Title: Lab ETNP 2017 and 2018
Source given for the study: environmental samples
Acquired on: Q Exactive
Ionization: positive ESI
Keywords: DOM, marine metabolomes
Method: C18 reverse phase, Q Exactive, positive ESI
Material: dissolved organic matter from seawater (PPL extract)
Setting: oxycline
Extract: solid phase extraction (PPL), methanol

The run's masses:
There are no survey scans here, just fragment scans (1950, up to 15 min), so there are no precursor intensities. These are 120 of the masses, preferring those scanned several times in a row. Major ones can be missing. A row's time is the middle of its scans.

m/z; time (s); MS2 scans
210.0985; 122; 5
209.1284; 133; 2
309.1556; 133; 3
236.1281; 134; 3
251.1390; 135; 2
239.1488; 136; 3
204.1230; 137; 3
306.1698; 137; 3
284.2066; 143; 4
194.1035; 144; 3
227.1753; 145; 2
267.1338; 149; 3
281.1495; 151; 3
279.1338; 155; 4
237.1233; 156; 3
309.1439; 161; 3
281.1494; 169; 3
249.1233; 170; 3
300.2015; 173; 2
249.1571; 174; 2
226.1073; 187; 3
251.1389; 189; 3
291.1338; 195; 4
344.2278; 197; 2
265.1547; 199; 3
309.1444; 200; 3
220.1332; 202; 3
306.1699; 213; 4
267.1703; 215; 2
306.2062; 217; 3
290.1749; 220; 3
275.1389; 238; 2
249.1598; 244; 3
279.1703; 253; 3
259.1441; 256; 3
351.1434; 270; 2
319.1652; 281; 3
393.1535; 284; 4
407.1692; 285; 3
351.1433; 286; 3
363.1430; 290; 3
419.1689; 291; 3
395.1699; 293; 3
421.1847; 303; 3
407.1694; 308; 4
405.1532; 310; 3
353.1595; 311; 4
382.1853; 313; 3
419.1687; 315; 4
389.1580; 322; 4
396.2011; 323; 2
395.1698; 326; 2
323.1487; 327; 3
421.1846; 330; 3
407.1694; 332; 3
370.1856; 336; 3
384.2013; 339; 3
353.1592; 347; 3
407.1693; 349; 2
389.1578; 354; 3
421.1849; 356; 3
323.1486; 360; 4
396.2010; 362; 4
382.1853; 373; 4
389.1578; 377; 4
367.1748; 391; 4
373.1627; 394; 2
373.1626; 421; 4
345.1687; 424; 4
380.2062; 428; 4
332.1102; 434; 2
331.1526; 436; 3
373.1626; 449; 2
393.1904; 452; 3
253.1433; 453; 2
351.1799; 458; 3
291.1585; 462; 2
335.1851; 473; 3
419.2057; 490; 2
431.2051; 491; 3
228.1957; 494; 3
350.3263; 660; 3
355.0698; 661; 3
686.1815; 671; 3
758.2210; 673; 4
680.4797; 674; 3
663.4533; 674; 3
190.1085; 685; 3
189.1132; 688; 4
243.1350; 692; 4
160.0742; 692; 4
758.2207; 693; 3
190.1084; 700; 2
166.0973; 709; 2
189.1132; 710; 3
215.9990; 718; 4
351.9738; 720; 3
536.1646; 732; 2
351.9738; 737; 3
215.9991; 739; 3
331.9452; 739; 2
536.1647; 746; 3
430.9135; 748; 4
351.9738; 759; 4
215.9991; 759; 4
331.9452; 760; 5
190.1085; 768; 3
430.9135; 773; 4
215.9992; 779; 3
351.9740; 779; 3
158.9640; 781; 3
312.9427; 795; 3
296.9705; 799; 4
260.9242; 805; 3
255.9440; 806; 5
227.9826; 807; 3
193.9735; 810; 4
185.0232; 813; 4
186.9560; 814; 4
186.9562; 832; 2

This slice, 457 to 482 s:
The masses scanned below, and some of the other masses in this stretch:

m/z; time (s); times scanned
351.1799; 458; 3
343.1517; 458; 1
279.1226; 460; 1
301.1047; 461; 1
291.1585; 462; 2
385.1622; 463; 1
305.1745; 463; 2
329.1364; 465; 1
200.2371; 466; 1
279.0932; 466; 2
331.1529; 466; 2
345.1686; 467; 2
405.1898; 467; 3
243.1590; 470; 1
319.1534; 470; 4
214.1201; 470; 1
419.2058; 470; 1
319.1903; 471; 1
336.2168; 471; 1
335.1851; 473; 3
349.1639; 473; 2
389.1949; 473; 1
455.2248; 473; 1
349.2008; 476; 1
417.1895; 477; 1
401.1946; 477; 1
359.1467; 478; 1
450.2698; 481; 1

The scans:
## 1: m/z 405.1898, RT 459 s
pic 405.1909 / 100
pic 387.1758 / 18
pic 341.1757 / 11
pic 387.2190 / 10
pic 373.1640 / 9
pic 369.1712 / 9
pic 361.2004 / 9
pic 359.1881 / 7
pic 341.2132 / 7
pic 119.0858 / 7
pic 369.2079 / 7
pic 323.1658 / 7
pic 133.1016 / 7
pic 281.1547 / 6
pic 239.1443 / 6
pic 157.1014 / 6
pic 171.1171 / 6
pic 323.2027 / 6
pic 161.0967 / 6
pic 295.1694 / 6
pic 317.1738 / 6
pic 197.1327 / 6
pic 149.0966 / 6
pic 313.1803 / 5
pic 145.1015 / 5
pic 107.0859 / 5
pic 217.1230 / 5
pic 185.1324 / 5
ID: The ion is C22H29O7+. Confidence 0.94.
Assigned peaks:
- m/z 107.0859 C8H11+
- m/z 119.0858 C9H11+
- m/z 133.1016 C10H13+
- m/z 145.1015 C11H13+
- m/z 149.0966 C10H13O+
- m/z 157.1014 C12H13+
- m/z 161.0967 C11H13O+
- m/z 171.1171 C13H15+
- m/z 185.1324 C14H17+
- m/z 197.1327 C15H17+
- m/z 217.1230 C14H17O2+
- m/z 295.1694 C20H23O2+
- m/z 313.1803 C20H25O3+ (C2H4O4 lost)
- m/z 317.1738 C19H25O4+ (C3H4O3 lost)
- m/z 341.1757 C21H25O4+ (CH2O2 + H2O lost)
- m/z 361.2004 C21H29O5+ (CO2 lost)
- m/z 373.1640 C21H25O6+ (CH4O lost)
- m/z 405.1909 precursor

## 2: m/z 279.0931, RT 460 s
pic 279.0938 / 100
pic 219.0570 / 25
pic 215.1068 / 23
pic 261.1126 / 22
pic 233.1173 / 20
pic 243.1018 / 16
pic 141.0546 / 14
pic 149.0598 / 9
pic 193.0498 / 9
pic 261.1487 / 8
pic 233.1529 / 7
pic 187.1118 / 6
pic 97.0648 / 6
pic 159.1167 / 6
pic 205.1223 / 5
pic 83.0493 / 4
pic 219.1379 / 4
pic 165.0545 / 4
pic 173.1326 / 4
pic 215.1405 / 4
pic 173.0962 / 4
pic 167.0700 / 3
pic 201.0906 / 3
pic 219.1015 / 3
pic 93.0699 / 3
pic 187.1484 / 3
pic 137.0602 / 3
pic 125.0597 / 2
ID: Tentative composition C18H16OP+. A better scan would help confirm this.

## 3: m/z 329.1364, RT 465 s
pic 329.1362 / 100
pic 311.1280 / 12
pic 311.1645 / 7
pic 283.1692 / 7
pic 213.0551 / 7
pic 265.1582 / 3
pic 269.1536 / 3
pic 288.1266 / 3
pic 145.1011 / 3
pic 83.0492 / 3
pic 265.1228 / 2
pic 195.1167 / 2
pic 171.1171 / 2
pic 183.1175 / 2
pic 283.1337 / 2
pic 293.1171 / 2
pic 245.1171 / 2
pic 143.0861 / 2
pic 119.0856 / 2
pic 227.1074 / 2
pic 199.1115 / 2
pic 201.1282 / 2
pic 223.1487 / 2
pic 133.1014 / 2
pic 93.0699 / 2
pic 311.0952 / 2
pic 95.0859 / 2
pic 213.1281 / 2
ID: Tentative composition C17H22NaO5+. This ion alone may not settle the call.

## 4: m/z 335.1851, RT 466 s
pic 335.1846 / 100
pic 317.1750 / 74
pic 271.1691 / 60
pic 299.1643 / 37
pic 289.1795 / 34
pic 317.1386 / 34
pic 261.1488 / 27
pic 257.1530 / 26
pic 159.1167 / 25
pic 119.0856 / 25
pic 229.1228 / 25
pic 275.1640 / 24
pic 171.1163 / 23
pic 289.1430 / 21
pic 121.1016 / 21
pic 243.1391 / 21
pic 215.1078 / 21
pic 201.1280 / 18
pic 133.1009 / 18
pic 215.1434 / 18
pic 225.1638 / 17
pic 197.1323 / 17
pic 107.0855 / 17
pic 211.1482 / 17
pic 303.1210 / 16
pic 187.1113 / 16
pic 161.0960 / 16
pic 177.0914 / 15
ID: The ion is C19H27O5+. Confidence 1.00.
Assigned peaks:
- m/z 107.0855 C8H11+
- m/z 119.0856 C9H11+
- m/z 121.1016 C9H13+
- m/z 133.1009 C10H13+
- m/z 159.1167 C12H15+
- m/z 161.0960 C11H13O+
- m/z 171.1163 C13H15+
- m/z 177.0914 C11H13O2+
- m/z 187.1113 C13H15O+
- m/z 197.1323 C15H17+
- m/z 201.1280 C14H17O+
- m/z 211.1482 C16H19+
- m/z 215.1434 C15H19O+
- m/z 225.1638 C17H21+
- m/z 229.1228 C15H17O2+
- m/z 257.1530 C17H21O2+ (C2H6O3 lost)
- m/z 261.1488 C16H21O3+ (C3H6O2 lost)
- m/z 271.1691 C18H23O2+ (CH2O2 + H2O lost)
- m/z 275.1640 C17H23O3+ (C2H4O2 lost)
- m/z 289.1430 C17H21O4+ (C2H6O lost)
- m/z 289.1795 C18H25O3+ (CH2O2 lost)
- m/z 299.1643 C19H23O3+ (2 H2O lost)
- m/z 317.1750 C19H25O4+ (H2O lost)
- m/z 335.1846 precursor

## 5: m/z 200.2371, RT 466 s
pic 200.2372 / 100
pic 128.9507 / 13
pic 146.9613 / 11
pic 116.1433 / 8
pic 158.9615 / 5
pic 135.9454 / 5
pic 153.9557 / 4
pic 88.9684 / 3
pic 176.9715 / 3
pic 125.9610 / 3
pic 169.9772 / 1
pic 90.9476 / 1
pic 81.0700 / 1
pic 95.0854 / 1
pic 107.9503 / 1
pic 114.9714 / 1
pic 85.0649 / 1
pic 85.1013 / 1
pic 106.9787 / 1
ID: Tentative composition C13H30N+. This spectrum alone may not be enough to confirm it.

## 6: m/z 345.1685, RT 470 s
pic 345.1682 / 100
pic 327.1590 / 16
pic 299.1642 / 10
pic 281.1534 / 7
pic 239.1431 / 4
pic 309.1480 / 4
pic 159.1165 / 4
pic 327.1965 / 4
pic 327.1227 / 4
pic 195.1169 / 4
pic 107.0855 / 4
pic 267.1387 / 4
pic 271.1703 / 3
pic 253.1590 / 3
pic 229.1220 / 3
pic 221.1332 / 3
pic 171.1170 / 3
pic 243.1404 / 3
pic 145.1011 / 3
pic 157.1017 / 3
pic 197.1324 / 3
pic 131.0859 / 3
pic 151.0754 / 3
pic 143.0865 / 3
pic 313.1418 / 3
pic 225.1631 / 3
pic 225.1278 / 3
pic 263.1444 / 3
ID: Tentative composition C20H25O5+. Confidence 0.88.
Assigned peaks:
- m/z 107.0855 C8H11+
- m/z 131.0859 C10H11+
- m/z 143.0865 C11H11+
- m/z 145.1011 C11H13+
- m/z 151.0754 C9H11O2+
- m/z 157.1017 C12H13+
- m/z 159.1165 C12H15+
- m/z 171.1170 C13H15+
- m/z 195.1169 C15H15+
- m/z 197.1324 C15H17+
- m/z 221.1332 C17H17+
- m/z 225.1278 C16H17O+
- m/z 225.1631 C17H21+
- m/z 229.1220 C15H17O2+
- m/z 239.1431 C17H19O+
- m/z 253.1590 C18H21O+ (C2H4O4 lost)
- m/z 267.1387 C18H19O2+ (C2H6O3 lost)
- m/z 281.1534 C19H21O2+ (CH2O2 + H2O lost)
- m/z 299.1642 C19H23O3+ (CH2O2 lost)
- m/z 309.1480 C20H21O3+ (2 H2O lost)
- m/z 327.1590 C20H23O4+ (H2O lost)
- m/z 345.1682 precursor

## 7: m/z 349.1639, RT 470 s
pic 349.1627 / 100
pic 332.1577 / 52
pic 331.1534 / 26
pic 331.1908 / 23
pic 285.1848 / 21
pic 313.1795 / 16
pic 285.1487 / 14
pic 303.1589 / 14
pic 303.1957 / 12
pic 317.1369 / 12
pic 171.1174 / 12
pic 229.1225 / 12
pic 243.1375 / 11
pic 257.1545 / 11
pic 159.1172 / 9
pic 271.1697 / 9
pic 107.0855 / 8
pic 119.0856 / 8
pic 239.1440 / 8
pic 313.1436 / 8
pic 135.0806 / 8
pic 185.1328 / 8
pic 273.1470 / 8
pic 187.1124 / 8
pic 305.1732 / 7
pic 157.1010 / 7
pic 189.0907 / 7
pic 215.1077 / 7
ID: Ion C19H25O6+, likely [M+H]+ of C19H24O6; structure open. Confidence 0.84.
Assigned peaks:
- m/z 107.0855 C8H11+
- m/z 119.0856 C9H11+
- m/z 135.0806 C9H11O+
- m/z 157.1010 C12H13+
- m/z 159.1172 C12H15+
- m/z 171.1174 C13H15+
- m/z 185.1328 C14H17+
- m/z 187.1124 C13H15O+
- m/z 189.0907 C12H13O2+
- m/z 229.1225 C15H17O2+
- m/z 239.1440 C17H19O+
- m/z 243.1375 C16H19O2+
- m/z 257.1545 C17H21O2+ (C2H4O4 lost)
- m/z 271.1697 C18H23O2+ (CH2O4 lost)
- m/z 285.1487 C18H21O3+ (CH2O2 + H2O lost)
- m/z 303.1589 C18H23O4+ (CH2O2 lost)
- m/z 313.1436 C19H21O4+ (2 H2O lost)
- m/z 331.1534 C19H23O5+ (H2O lost)
- m/z 349.1627 precursor

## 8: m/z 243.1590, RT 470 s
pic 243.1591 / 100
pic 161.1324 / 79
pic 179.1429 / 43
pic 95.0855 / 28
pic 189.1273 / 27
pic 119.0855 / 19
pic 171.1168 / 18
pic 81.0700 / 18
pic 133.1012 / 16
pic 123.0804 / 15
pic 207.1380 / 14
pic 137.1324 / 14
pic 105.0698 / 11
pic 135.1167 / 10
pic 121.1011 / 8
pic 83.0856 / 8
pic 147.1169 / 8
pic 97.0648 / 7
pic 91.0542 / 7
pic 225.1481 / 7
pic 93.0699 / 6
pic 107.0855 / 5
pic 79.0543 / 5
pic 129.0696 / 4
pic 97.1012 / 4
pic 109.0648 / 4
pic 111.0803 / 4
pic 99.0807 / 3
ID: Ion C13H23O4+, likely [M+H]+ of C13H22O4; structure open. Confidence 0.97. Likely class: Fatty Acyls.
Assigned peaks:
- m/z 79.0543 C6H7+
- m/z 81.0700 C6H9+
- m/z 83.0856 C6H11+
- m/z 91.0542 C7H7+
- m/z 93.0699 C7H9+
- m/z 95.0855 C7H11+
- m/z 97.0648 C6H9O+
- m/z 97.1012 C7H13+
- m/z 105.0698 C8H9+
- m/z 107.0855 C8H11+
- m/z 109.0648 C7H9O+
- m/z 111.0803 C7H11O+
- m/z 119.0855 C9H11+
- m/z 121.1011 C9H13+
- m/z 123.0804 C8H11O+
- m/z 129.0696 C10H9+
- m/z 133.1012 C10H13+
- m/z 135.1167 C10H15+
- m/z 137.1324 C10H17+
- m/z 147.1169 C11H15+
- m/z 161.1324 C12H17+
- m/z 171.1168 C13H15+
- m/z 179.1429 C12H19O+ (CH2O2 + H2O lost)
- m/z 189.1273 C13H17O+ (3 H2O lost)
- m/z 207.1380 C13H19O2+ (2 H2O lost)
- m/z 225.1481 C13H21O3+ (H2O lost)
- m/z 243.1591 precursor

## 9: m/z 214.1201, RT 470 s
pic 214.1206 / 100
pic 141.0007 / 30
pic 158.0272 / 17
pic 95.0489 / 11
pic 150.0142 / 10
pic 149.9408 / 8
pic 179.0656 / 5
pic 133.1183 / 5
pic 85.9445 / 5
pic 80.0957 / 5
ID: The ion is C12H17NNaO+. This ion alone may not settle the call.

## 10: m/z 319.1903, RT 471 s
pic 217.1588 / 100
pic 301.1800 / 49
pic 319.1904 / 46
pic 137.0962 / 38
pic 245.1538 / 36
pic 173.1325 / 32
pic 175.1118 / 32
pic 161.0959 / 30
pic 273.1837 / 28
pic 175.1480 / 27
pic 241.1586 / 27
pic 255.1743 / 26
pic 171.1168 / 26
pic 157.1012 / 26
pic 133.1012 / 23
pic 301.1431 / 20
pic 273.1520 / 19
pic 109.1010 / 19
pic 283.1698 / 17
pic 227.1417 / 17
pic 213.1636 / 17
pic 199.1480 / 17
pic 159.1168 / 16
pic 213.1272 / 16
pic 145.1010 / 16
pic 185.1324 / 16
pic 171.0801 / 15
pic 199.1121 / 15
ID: The ion is C19H27O4+. Confidence 1.00.
Assigned peaks:
- m/z 109.1010 C8H13+
- m/z 133.1012 C10H13+
- m/z 137.0962 C9H13O+
- m/z 145.1010 C11H13+
- m/z 157.1012 C12H13+
- m/z 159.1168 C12H15+
- m/z 161.0959 C11H13O+
- m/z 171.0801 C12H11O+
- m/z 171.1168 C13H15+
- m/z 173.1325 C13H17+
- m/z 175.1118 C12H15O+
- m/z 175.1480 C13H19+
- m/z 185.1324 C14H17+
- m/z 199.1121 C14H15O+
- m/z 199.1480 C15H19+
- m/z 213.1272 C15H17O+
- m/z 213.1636 C16H21+
- m/z 217.1588 C15H21O+
- m/z 241.1586 C17H21O+ (C2H6O3 lost)
- m/z 245.1538 C16H21O2+ (C3H6O2 lost)
- m/z 255.1743 C18H23O+ (CH2O2 + H2O lost)
- m/z 283.1698 C19H23O2+ (2 H2O lost)
- m/z 301.1800 C19H25O3+ (H2O lost)
- m/z 319.1904 precursor

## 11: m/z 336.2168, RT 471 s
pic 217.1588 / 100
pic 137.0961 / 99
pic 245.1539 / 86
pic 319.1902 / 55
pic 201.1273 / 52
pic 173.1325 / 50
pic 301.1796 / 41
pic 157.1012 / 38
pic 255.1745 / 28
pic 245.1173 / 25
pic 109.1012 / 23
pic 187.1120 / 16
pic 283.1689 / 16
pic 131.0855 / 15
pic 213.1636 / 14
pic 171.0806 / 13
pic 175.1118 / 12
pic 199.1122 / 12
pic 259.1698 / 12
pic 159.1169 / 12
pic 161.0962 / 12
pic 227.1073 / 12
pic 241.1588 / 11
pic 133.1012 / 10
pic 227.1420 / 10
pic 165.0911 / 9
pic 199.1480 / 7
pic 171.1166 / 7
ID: Ion C19H30NO4+, likely [M+NH4]+ of C19H26O4; structure open. Confidence 0.99.
Assigned peaks:
- m/z 109.1012 C8H13+
- m/z 131.0855 C10H11+
- m/z 133.1012 C10H13+
- m/z 137.0961 C9H13O+
- m/z 157.1012 C12H13+
- m/z 159.1169 C12H15+
- m/z 161.0962 C11H13O+
- m/z 165.0911 C10H13O2+
- m/z 171.0806 C12H11O+
- m/z 171.1166 C13H15+
- m/z 173.1325 C13H17+
- m/z 175.1118 C12H15O+
- m/z 187.1120 C13H15O+
- m/z 199.1480 C15H19+
- m/z 201.1273 C14H17O+
- m/z 213.1636 C16H21+
- m/z 217.1588 C15H21O+
- m/z 241.1588 C17H21O+
- m/z 245.1539 C16H21O2+ (C3H9NO2 lost)
- m/z 255.1745 C18H23O+
- m/z 259.1698 C17H23O2+ (C2H7NO2 lost)
- m/z 283.1689 C19H23O2+ (2 H2O + NH3 lost)
- m/z 301.1796 C19H25O3+ (H2O + NH3 lost)
- m/z 319.1902 C19H27O4+ (NH3 lost)

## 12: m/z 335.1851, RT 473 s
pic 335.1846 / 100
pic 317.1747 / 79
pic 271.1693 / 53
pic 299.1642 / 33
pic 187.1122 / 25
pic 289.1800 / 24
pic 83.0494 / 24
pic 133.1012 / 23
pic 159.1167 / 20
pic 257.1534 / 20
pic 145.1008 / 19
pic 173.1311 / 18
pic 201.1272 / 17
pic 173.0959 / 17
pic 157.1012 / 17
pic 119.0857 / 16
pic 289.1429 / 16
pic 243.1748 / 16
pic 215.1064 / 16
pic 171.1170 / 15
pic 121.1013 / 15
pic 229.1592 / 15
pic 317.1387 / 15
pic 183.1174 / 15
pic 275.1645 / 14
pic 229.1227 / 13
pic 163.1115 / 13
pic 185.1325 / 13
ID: The ion is C19H27O5+. Confidence 1.00.
Assigned peaks:
- m/z 83.0494 C5H7O+
- m/z 119.0857 C9H11+
- m/z 121.1013 C9H13+
- m/z 133.1012 C10H13+
- m/z 145.1008 C11H13+
- m/z 157.1012 C12H13+
- m/z 159.1167 C12H15+
- m/z 163.1115 C11H15O+
- m/z 171.1170 C13H15+
- m/z 173.0959 C12H13O+
- m/z 183.1174 C14H15+
- m/z 185.1325 C14H17+
- m/z 187.1122 C13H15O+
- m/z 201.1272 C14H17O+
- m/z 215.1064 C14H15O2+
- m/z 229.1227 C15H17O2+
- m/z 229.1592 C16H21O+
- m/z 243.1748 C17H23O+ (C2H4O4 lost)
- m/z 257.1534 C17H21O2+ (C2H6O3 lost)
- m/z 271.1693 C18H23O2+ (CH2O2 + H2O lost)
- m/z 275.1645 C17H23O3+ (C2H4O2 lost)
- m/z 289.1429 C17H21O4+ (C2H6O lost)
- m/z 289.1800 C18H25O3+ (CH2O2 lost)
- m/z 299.1642 C19H23O3+ (2 H2O lost)
- m/z 317.1747 C19H25O4+ (H2O lost)
- m/z 335.1846 precursor

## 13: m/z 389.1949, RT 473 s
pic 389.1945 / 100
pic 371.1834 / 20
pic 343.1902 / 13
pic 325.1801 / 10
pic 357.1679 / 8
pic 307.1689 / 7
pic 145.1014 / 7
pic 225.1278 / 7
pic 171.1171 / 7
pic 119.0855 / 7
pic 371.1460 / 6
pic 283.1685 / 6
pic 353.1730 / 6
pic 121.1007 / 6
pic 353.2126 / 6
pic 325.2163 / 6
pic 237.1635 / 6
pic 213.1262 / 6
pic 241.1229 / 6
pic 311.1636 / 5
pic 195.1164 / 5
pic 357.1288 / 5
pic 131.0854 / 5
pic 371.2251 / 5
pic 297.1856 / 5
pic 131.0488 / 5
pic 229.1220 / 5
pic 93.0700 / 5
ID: Ion C22H29O6+, likely [M+H]+ of C22H28O6; structure open. Confidence 0.76.
Assigned peaks:
- m/z 93.0700 C7H9+
- m/z 119.0855 C9H11+
- m/z 121.1007 C9H13+
- m/z 131.0488 C9H7O+
- m/z 131.0854 C10H11+
- m/z 145.1014 C11H13+
- m/z 171.1171 C13H15+
- m/z 195.1164 C15H15+
- m/z 225.1278 C16H17O+
- m/z 229.1220 C15H17O2+
- m/z 237.1635 C18H21+
- m/z 241.1229 C16H17O2+
- m/z 283.1685 C19H23O2+
- m/z 297.1856 C20H25O2+ (C2H4O4 lost)
- m/z 307.1689 C21H23O2+
- m/z 311.1636 C20H23O3+ (C2H6O3 lost)
- m/z 325.1801 C21H25O3+ (CH2O2 + H2O lost)
- m/z 343.1902 C21H27O4+ (CH2O2 lost)
- m/z 389.1945 precursor
Candidates for C22H28O6 [M+H]+, with the chance of each:
- 0.13 Quassin, COC1=CC(C)C2CC3OC(=O)CC4C(C)=C(OC)C(=O)C(C2(C)C1=O)C34C
- 0.87 other

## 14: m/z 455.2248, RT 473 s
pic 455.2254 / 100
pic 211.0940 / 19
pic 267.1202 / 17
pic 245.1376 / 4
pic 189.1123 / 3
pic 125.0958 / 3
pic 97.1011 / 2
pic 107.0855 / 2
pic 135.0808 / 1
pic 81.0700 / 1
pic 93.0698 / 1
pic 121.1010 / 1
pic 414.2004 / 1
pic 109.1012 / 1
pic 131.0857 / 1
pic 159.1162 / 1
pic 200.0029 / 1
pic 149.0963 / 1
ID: Tentative composition C21H36NaO9+.
Assigned peaks:
- m/z 81.0700 C6H9+
- m/z 93.0698 C7H9+
- m/z 97.1011 C7H13+
- m/z 107.0855 C8H11+
- m/z 121.1010 C9H13+
- m/z 125.0958 C8H13O+
- m/z 135.0808 C9H11O+
- m/z 189.1123 C9H17O4+
- m/z 211.0940 C9H16NaO4+
- m/z 245.1376 C12H21O5+
- m/z 267.1202 C12H20NaO5+
- m/z 455.2254 precursor

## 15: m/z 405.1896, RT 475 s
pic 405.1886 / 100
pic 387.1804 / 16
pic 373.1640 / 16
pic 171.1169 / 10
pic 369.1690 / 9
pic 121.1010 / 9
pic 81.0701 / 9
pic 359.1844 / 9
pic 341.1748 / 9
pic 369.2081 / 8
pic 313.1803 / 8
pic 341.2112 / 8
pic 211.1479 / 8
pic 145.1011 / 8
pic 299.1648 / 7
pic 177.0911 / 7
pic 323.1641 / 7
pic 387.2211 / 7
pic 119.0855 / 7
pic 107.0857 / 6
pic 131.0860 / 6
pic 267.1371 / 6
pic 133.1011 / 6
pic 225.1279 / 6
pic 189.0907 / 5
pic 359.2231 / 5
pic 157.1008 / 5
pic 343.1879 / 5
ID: Tentative composition C22H29O7+. Confidence 0.81.
Assigned peaks:
- m/z 81.0701 C6H9+
- m/z 107.0857 C8H11+
- m/z 119.0855 C9H11+
- m/z 121.1010 C9H13+
- m/z 131.0860 C10H11+
- m/z 133.1011 C10H13+
- m/z 145.1011 C11H13+
- m/z 157.1008 C12H13+
- m/z 171.1169 C13H15+
- m/z 177.0911 C11H13O2+
- m/z 189.0907 C12H13O2+
- m/z 211.1479 C16H19+
- m/z 225.1279 C16H17O+
- m/z 267.1371 C18H19O2+
- m/z 299.1648 C19H23O3+
- m/z 313.1803 C20H25O3+ (C2H4O4 lost)
- m/z 323.1641 C21H23O3+
- m/z 341.1748 C21H25O4+ (CH2O2 + H2O lost)
- m/z 359.1844 C21H27O5+ (CH2O2 lost)
- m/z 369.1690 C22H25O5+ (2 H2O lost)
- m/z 373.1640 C21H25O6+ (CH4O lost)
- m/z 387.1804 C22H27O6+ (H2O lost)
- m/z 405.1886 precursor

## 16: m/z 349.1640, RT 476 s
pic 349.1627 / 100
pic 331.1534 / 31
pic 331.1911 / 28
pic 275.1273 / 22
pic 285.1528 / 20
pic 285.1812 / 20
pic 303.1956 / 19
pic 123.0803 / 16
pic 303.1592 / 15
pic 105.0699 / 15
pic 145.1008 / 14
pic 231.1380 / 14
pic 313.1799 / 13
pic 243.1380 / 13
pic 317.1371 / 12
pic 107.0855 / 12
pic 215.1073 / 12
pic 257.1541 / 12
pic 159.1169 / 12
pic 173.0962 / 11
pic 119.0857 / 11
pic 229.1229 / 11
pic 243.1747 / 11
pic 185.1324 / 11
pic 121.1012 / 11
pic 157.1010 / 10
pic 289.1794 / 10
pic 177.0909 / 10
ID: The ion is C19H25O6+. Confidence 1.00.
Assigned peaks:
- m/z 105.0699 C8H9+
- m/z 107.0855 C8H11+
- m/z 119.0857 C9H11+
- m/z 121.1012 C9H13+
- m/z 123.0803 C8H11O+
- m/z 145.1008 C11H13+
- m/z 157.1010 C12H13+
- m/z 159.1169 C12H15+
- m/z 173.0962 C12H13O+
- m/z 177.0909 C11H13O2+
- m/z 185.1324 C14H17+
- m/z 215.1073 C14H15O2+
- m/z 229.1229 C15H17O2+
- m/z 231.1380 C15H19O2+
- m/z 243.1380 C16H19O2+
- m/z 243.1747 C17H23O+
- m/z 257.1541 C17H21O2+ (C2H4O4 lost)
- m/z 275.1273 C16H19O4+ (C3H6O2 lost)
- m/z 303.1592 C18H23O4+ (CH2O2 lost)
- m/z 331.1534 C19H23O5+ (H2O lost)
- m/z 349.1627 precursor

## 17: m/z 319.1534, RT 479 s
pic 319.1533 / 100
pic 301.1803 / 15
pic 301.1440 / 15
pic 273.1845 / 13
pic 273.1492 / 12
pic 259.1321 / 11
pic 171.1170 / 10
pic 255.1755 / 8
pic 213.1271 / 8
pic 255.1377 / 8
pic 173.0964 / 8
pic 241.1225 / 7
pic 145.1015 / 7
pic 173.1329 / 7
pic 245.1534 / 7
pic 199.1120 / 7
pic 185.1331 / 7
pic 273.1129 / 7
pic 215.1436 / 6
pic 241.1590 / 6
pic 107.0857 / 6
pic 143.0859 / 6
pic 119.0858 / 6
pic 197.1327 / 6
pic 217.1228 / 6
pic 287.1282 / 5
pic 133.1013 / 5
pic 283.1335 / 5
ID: The ion is C18H23O5+. Confidence 1.00.
Assigned peaks:
- m/z 107.0857 C8H11+
- m/z 119.0858 C9H11+
- m/z 133.1013 C10H13+
- m/z 143.0859 C11H11+
- m/z 145.1015 C11H13+
- m/z 171.1170 C13H15+
- m/z 173.0964 C12H13O+
- m/z 173.1329 C13H17+
- m/z 185.1331 C14H17+
- m/z 197.1327 C15H17+
- m/z 199.1120 C14H15O+
- m/z 213.1271 C15H17O+
- m/z 215.1436 C15H19O+
- m/z 217.1228 C14H17O2+
- m/z 241.1225 C16H17O2+ (C2H6O3 lost)
- m/z 241.1590 C17H21O+ (CH2O4 lost)
- m/z 245.1534 C16H21O2+ (C2H2O3 lost)
- m/z 255.1377 C17H19O2+ (CH2O2 + H2O lost)
- m/z 259.1321 C16H19O3+ (C2H4O2 lost)
- m/z 273.1129 C16H17O4+ (C2H6O lost)
- m/z 273.1492 C17H21O3+ (CH2O2 lost)
- m/z 283.1335 C18H19O3+ (2 H2O lost)
- m/z 287.1282 C17H19O4+ (CH4O lost)
- m/z 301.1440 C18H21O4+ (H2O lost)
- m/z 319.1533 precursor

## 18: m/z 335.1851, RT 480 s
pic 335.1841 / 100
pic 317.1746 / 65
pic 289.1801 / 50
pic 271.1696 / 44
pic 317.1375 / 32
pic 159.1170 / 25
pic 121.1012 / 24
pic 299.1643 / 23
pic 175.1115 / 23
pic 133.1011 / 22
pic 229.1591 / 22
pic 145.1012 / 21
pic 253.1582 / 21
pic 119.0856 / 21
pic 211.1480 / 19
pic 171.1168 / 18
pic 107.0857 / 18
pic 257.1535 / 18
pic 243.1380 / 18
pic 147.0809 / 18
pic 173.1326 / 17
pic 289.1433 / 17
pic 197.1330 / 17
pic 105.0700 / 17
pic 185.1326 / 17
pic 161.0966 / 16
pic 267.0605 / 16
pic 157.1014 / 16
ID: The ion is C19H27O5+. Confidence 1.00.
Assigned peaks:
- m/z 105.0700 C8H9+
- m/z 107.0857 C8H11+
- m/z 119.0856 C9H11+
- m/z 121.1012 C9H13+
- m/z 133.1011 C10H13+
- m/z 145.1012 C11H13+
- m/z 147.0809 C10H11O+
- m/z 157.1014 C12H13+
- m/z 159.1170 C12H15+
- m/z 161.0966 C11H13O+
- m/z 171.1168 C13H15+
- m/z 173.1326 C13H17+
- m/z 175.1115 C12H15O+
- m/z 185.1326 C14H17+
- m/z 197.1330 C15H17+
- m/z 211.1480 C16H19+
- m/z 229.1591 C16H21O+
- m/z 243.1380 C16H19O2+ (C3H8O3 lost)
- m/z 253.1582 C18H21O+
- m/z 257.1535 C17H21O2+ (C2H6O3 lost)
- m/z 271.1696 C18H23O2+ (CH2O2 + H2O lost)
- m/z 289.1433 C17H21O4+ (C2H6O lost)
- m/z 289.1801 C18H25O3+ (CH2O2 lost)
- m/z 299.1643 C19H23O3+ (2 H2O lost)
- m/z 317.1746 C19H25O4+ (H2O lost)
- m/z 335.1841 precursor

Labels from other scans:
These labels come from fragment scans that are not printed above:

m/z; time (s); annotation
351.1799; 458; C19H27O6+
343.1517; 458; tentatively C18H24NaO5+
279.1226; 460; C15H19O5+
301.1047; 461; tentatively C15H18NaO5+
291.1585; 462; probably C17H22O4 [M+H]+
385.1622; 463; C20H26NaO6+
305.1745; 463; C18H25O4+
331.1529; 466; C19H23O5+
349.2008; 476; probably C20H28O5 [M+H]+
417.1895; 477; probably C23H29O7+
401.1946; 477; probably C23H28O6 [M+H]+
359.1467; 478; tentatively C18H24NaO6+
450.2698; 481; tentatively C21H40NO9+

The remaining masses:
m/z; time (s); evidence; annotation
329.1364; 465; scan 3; tentatively C17H22NaO5+
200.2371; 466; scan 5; tentatively C13H30N+
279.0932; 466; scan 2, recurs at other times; tentatively C18H16OP+ (perhaps background, or a peak's tail)
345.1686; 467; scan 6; tentatively C20H25O5+
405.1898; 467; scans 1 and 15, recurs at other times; C22H29O7+ (perhaps background, or a peak's tail)
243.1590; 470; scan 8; probably C13H22O4 [M+H]+
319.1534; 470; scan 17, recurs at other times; C18H23O5+ (perhaps background, or a peak's tail)
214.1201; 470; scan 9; probably C12H17NNaO+
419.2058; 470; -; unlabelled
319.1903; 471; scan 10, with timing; probably [M+H]+ of the molecule that gives 336.2168 (C19H26O4)
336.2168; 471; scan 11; probably C19H26O4 [M+NH4]+
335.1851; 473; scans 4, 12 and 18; C19H27O5+
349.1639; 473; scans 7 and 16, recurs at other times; probably C19H24O6 [M+H]+ (perhaps background, or a peak's tail)
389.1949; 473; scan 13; probably C22H28O6 [M+H]+
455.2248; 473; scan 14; tentatively C21H36NaO9+

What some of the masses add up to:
- At 471 s, 2 masses probably come from one molecule, C19H26O4: 336.2168 [M+NH4]+ and 319.1903 [M+H]+.